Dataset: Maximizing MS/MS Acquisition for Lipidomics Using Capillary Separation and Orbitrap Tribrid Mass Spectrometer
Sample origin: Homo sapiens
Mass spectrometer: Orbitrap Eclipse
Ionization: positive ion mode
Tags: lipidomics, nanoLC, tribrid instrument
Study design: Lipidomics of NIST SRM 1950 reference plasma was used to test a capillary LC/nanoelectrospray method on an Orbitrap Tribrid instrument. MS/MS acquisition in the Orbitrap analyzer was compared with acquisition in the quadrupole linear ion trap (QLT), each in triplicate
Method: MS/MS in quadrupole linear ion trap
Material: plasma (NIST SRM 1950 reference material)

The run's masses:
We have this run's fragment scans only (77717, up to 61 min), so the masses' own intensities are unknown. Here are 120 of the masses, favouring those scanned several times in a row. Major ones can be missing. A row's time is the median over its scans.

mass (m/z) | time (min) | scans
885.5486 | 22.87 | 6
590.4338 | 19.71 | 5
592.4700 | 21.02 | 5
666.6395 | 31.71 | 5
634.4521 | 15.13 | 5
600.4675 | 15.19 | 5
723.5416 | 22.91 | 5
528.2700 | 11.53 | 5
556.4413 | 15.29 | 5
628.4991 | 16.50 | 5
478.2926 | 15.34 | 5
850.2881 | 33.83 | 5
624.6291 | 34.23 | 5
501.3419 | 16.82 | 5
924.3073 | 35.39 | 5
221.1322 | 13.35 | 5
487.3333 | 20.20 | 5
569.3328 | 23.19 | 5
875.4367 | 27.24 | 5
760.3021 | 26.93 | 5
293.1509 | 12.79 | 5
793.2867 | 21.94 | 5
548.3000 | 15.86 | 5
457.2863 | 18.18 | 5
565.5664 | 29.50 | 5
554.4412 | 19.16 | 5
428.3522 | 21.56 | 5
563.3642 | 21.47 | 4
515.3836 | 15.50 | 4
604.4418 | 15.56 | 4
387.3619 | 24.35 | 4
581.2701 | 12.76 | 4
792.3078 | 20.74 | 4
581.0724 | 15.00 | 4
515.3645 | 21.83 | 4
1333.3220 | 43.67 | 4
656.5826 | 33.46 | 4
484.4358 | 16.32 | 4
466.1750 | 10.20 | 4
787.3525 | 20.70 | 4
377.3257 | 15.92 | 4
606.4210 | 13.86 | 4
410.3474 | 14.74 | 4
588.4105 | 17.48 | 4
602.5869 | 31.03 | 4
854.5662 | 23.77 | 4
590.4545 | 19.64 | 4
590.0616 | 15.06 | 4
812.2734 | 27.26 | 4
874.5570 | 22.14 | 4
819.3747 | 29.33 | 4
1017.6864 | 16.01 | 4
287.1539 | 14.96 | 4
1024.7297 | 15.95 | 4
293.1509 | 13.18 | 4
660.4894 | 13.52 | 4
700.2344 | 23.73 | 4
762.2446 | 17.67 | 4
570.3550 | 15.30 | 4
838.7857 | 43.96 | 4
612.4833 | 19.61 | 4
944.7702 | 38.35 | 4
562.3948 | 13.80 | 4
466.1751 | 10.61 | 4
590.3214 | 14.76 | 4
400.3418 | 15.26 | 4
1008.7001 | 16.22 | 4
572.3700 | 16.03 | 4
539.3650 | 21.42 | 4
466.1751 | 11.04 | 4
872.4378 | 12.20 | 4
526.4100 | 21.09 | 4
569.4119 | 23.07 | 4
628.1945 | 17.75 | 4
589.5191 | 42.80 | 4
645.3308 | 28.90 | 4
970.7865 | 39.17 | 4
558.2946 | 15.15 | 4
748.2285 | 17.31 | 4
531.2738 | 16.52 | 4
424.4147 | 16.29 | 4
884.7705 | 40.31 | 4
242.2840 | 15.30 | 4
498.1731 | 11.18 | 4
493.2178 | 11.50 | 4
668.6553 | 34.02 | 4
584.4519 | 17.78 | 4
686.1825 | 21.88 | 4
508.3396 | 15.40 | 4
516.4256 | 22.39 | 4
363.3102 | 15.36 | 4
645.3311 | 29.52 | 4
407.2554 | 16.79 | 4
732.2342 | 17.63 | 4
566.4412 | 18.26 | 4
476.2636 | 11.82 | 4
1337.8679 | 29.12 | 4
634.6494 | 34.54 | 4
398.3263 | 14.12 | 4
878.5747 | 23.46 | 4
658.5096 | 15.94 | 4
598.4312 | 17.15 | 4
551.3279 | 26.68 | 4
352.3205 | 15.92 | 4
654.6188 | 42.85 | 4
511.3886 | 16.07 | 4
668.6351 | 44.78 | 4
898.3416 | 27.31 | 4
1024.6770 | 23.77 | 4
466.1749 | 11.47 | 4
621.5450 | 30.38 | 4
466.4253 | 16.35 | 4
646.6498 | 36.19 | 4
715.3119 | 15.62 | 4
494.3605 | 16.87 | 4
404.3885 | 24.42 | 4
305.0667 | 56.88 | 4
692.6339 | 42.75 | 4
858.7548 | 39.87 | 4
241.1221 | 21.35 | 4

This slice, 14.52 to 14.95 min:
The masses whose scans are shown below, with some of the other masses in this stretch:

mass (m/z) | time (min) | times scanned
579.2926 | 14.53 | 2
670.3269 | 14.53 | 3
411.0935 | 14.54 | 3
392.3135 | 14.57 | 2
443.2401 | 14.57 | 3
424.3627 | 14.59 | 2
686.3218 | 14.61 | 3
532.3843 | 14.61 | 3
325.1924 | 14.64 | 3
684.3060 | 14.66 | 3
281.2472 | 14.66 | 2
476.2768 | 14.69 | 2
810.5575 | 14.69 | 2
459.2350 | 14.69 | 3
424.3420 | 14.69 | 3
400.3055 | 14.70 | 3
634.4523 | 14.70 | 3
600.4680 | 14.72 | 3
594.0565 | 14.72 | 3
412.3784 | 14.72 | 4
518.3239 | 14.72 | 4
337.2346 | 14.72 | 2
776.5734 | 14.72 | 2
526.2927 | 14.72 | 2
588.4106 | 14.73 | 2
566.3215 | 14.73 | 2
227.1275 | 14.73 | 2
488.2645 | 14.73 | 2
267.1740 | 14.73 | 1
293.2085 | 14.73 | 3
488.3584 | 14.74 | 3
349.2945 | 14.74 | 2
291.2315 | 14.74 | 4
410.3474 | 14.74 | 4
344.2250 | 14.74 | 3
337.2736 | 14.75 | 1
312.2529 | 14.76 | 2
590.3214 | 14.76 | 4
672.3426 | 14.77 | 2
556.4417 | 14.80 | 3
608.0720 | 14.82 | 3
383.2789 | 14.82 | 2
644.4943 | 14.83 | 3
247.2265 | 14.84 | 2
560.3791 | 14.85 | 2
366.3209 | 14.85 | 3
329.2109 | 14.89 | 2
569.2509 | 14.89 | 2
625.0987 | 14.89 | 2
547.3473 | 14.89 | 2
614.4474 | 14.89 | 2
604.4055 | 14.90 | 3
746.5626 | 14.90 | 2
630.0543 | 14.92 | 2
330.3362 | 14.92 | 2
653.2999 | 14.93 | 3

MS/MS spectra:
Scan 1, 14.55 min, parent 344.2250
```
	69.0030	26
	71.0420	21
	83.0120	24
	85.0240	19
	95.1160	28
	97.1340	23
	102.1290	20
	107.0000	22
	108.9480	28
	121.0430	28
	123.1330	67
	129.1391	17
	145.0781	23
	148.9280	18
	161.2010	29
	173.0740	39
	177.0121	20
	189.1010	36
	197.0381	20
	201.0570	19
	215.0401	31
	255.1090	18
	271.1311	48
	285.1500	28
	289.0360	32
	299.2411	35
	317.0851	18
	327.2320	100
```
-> Neutral losses: C3H9N to 285.1500. Formula: undetermined. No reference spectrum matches.

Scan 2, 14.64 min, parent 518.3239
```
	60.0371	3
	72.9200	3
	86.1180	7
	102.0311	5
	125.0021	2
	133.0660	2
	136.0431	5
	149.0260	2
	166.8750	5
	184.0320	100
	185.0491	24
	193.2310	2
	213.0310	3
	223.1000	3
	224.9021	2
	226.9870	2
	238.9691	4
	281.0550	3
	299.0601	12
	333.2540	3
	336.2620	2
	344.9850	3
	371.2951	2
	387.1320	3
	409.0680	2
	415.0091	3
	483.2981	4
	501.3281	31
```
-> Ion formula C26H49NO7P+; adduct and structure open. This scan alone may not settle the call.

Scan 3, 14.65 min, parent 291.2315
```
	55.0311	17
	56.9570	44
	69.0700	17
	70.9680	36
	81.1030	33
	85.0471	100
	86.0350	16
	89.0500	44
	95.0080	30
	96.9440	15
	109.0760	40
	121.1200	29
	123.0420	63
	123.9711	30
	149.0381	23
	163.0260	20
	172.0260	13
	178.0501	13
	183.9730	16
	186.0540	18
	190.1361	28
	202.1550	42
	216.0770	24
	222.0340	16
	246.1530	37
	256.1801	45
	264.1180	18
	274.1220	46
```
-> Ion formula probably C19H31O2+. This scan alone may not settle the call. Some main peaks are unassigned, so the spectrum may be mixed.

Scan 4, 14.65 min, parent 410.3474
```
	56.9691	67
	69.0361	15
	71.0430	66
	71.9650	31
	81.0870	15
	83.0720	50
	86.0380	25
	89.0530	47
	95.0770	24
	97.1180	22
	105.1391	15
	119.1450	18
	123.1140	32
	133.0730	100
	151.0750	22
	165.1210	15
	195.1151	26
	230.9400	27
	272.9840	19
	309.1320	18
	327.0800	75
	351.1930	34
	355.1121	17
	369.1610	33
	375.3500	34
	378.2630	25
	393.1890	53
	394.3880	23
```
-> Ion formula probably C21H48NO6+. This scan alone may not settle the call. Some main peaks are unassigned, so the spectrum may be mixed.

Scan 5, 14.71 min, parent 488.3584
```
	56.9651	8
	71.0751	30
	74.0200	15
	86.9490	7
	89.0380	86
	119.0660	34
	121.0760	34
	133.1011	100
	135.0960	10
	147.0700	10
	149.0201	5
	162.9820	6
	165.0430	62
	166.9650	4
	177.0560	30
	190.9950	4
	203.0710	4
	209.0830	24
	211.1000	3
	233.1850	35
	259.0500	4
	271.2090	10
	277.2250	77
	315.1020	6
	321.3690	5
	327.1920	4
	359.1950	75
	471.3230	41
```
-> Ion formula C26H50NO7+; adduct and structure open. This scan alone may not settle the call.

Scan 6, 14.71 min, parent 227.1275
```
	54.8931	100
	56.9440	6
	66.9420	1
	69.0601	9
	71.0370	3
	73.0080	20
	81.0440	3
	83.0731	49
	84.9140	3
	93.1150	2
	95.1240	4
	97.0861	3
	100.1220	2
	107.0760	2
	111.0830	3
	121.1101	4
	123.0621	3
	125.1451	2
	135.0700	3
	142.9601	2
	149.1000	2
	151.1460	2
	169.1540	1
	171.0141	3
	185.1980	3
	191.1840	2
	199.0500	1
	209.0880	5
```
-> Ion formula C12H19O4+; adduct and structure open. This scan alone may not settle the call. Some main peaks are unassigned, so the spectrum may be mixed.

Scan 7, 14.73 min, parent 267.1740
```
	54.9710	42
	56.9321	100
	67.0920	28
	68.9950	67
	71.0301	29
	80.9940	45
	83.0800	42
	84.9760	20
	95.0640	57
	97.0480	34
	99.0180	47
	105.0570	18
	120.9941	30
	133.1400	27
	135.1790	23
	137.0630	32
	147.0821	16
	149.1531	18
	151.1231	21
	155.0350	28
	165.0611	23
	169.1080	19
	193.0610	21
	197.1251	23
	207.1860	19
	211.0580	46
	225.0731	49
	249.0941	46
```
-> Formula: undetermined. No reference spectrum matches.

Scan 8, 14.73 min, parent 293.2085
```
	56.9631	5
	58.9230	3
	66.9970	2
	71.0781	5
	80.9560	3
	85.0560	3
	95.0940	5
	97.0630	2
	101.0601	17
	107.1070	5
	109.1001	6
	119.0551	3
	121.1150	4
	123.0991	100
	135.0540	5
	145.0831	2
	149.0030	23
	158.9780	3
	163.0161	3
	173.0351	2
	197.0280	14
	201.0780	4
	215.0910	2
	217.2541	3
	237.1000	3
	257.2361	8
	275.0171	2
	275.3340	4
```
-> Ion formula probably C16H30NaO3+. Possibly formed in the source. Some main peaks are unassigned, so the spectrum may be mixed.

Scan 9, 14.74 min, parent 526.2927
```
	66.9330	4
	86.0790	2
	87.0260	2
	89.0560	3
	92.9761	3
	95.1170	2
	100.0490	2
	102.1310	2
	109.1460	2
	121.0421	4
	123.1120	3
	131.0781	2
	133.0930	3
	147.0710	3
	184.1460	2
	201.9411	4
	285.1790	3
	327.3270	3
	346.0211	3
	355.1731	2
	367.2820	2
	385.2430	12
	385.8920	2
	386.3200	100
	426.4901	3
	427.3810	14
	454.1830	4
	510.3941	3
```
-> Ion formula C27H45NO7P+; adduct and structure open. This scan alone may not settle the call.

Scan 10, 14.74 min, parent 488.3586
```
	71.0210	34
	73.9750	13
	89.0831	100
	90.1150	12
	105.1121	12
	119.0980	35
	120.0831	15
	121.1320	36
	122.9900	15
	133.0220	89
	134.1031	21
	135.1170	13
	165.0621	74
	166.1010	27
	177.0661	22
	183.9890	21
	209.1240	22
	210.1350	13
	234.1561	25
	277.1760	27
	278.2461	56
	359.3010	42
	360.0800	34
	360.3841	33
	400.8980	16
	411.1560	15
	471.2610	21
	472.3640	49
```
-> Ion formula C26H50NO7+; adduct and structure open. This scan alone may not settle the call.

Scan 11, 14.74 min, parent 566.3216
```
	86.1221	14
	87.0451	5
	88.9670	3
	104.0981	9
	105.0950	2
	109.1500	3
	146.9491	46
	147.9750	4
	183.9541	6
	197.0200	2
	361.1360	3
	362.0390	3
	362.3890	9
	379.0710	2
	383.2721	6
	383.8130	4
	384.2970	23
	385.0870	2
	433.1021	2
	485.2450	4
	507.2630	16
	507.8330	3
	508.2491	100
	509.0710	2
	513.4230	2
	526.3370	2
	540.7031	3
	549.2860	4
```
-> Ion formula C28H50NNaO7P+; adduct and structure open. This scan alone may not settle the call. Some main peaks are unassigned, so the spectrum may be mixed.

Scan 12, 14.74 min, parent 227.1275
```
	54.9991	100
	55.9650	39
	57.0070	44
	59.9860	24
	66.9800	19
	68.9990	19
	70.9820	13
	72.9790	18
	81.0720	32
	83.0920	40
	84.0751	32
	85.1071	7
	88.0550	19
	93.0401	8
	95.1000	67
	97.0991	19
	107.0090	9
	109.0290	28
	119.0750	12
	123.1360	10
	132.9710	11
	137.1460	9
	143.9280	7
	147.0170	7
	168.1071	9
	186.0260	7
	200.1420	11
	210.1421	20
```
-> Ion formula C12H19O4+; adduct and structure open. This scan alone may not settle the call. Some main peaks are unassigned, so the spectrum may be mixed.

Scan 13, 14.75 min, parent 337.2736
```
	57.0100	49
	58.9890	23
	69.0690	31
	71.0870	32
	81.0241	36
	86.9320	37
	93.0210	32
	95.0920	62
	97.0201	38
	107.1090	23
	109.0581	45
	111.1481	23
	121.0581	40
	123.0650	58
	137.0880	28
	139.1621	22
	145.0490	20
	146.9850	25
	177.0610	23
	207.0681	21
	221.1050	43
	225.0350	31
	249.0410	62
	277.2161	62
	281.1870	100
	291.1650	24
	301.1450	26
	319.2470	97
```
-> Ion formula probably C21H37O3+.

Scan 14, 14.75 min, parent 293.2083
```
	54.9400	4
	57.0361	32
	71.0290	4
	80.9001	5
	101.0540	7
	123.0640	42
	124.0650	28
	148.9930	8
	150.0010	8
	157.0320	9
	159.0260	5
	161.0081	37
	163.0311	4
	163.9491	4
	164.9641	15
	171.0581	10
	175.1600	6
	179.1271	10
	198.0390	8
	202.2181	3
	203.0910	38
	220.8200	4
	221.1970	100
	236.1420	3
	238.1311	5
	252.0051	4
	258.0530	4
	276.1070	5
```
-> Ion formula probably C16H30NaO3+. Possibly formed in the source. Some main peaks are unassigned, so the spectrum may be mixed.

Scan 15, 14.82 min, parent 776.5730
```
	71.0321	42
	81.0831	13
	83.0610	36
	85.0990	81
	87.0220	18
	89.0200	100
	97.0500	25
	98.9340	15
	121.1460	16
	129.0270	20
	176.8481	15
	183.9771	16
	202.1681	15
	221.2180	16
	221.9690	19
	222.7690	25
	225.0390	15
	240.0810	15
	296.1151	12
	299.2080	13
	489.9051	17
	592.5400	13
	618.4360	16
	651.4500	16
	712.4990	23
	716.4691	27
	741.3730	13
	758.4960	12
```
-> Formula: undetermined. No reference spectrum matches.

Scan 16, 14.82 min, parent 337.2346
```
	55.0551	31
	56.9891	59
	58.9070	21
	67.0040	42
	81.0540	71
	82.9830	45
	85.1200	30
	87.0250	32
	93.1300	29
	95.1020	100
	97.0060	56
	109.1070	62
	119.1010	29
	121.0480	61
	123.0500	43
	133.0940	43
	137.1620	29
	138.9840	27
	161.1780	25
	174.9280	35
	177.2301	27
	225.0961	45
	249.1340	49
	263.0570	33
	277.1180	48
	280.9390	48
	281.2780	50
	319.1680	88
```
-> Formula: undetermined. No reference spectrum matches.

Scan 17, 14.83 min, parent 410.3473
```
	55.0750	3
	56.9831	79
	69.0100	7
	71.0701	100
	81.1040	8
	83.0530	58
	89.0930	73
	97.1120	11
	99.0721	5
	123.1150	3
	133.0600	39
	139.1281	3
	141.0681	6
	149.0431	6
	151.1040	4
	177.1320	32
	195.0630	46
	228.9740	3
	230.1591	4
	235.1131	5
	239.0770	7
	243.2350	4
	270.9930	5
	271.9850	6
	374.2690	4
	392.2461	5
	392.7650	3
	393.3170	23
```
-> Ion formula C21H48NO6+; adduct and structure open. This scan alone may not settle the call. Some main peaks are unassigned, so the spectrum may be mixed.

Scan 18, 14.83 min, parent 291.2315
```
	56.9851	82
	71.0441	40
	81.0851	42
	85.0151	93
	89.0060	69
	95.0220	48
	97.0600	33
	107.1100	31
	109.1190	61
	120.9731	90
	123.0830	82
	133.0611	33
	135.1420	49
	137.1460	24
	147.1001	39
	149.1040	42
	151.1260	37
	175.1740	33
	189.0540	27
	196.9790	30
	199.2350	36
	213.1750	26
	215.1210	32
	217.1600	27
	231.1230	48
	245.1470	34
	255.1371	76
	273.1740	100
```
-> Ion formula probably C19H31O2+. This scan alone may not settle the call. Some main peaks are unassigned, so the spectrum may be mixed.

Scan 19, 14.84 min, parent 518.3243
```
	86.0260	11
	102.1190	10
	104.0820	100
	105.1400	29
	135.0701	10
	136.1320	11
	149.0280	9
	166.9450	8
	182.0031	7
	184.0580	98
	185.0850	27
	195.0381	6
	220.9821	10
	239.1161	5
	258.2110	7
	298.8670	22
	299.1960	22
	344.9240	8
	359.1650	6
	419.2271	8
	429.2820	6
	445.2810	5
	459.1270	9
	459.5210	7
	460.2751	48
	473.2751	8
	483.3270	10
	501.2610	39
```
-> Ion formula C26H49NO7P+; adduct and structure open. This scan alone may not settle the call.

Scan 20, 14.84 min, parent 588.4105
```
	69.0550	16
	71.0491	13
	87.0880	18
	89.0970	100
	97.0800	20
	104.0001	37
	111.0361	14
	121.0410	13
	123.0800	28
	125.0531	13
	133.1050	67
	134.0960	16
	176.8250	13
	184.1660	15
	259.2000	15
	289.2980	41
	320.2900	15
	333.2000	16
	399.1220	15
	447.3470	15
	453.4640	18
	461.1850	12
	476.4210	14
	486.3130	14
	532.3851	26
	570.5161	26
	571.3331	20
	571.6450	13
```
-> Formula: undetermined. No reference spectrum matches.

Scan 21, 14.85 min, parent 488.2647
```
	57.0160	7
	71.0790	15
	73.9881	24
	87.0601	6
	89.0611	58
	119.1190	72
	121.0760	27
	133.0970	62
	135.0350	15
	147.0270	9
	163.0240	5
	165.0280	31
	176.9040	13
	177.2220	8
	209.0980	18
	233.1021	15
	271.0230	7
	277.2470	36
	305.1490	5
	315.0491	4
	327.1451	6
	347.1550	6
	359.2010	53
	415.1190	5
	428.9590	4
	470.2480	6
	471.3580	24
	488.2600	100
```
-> Formula: undetermined. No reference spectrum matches.

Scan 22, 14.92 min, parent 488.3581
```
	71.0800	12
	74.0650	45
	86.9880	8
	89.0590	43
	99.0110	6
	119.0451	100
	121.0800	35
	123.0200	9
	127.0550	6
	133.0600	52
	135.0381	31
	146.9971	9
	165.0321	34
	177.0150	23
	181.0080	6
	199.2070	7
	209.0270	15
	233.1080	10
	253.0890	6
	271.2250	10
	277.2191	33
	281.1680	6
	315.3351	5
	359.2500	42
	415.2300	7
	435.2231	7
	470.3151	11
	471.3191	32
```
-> Ion formula C26H50NO7+; adduct and structure open. This scan alone may not settle the call. Some main peaks are unassigned, so the spectrum may be mixed.

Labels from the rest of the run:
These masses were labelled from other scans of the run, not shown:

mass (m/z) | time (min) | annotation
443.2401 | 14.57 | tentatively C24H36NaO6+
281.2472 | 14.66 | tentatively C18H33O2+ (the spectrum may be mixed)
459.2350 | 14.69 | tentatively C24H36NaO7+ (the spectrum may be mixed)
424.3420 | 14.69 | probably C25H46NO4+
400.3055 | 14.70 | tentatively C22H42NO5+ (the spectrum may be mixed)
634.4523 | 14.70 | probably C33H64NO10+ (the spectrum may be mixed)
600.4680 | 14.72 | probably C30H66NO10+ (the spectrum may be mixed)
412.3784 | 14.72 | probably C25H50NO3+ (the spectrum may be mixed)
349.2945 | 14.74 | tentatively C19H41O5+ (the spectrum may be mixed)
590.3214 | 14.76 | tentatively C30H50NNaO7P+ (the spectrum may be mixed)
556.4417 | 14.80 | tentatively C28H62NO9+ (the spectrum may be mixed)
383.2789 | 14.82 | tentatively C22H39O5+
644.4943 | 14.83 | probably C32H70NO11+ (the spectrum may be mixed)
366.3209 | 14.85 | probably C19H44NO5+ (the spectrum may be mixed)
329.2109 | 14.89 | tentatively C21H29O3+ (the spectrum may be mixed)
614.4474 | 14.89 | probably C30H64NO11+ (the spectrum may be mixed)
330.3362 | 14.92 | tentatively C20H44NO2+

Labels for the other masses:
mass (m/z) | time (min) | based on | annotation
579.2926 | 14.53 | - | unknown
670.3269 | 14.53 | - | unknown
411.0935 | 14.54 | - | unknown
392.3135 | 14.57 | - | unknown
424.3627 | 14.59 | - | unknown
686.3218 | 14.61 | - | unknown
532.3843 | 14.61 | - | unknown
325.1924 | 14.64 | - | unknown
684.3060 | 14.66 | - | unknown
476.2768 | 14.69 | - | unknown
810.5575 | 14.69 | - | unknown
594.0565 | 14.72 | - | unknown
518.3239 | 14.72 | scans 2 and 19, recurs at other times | probably C26H49NO7P+ (perhaps background, or a peak's tail)
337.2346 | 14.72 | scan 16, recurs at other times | unknown (perhaps background, or a peak's tail)
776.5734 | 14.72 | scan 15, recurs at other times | unknown (perhaps background, or a peak's tail)
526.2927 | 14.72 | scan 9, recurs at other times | probably C27H45NO7P+ (perhaps background, or a peak's tail)
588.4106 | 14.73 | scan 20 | unknown
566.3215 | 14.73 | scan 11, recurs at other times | probably C28H50NNaO7P+ (the spectrum may be mixed) (perhaps background, or a peak's tail)
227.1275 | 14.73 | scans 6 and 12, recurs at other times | probably C12H19O4+ (the spectrum may be mixed) (perhaps background, or a peak's tail)
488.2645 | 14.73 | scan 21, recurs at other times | unknown (perhaps background, or a peak's tail)
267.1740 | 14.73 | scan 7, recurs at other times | unknown (perhaps background, or a peak's tail)
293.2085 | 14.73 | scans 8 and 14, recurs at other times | tentatively C16H30NaO3+ (the spectrum may be mixed) (perhaps background, or a peak's tail)
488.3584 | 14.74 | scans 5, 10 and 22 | probably C26H50NO7+
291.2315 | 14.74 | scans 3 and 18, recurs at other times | tentatively C19H31O2+ (the spectrum may be mixed) (perhaps background, or a peak's tail)
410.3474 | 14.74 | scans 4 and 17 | tentatively C21H48NO6+ (the spectrum may be mixed)
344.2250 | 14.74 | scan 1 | unknown
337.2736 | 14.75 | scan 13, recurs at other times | tentatively C21H37O3+ (perhaps background, or a peak's tail)
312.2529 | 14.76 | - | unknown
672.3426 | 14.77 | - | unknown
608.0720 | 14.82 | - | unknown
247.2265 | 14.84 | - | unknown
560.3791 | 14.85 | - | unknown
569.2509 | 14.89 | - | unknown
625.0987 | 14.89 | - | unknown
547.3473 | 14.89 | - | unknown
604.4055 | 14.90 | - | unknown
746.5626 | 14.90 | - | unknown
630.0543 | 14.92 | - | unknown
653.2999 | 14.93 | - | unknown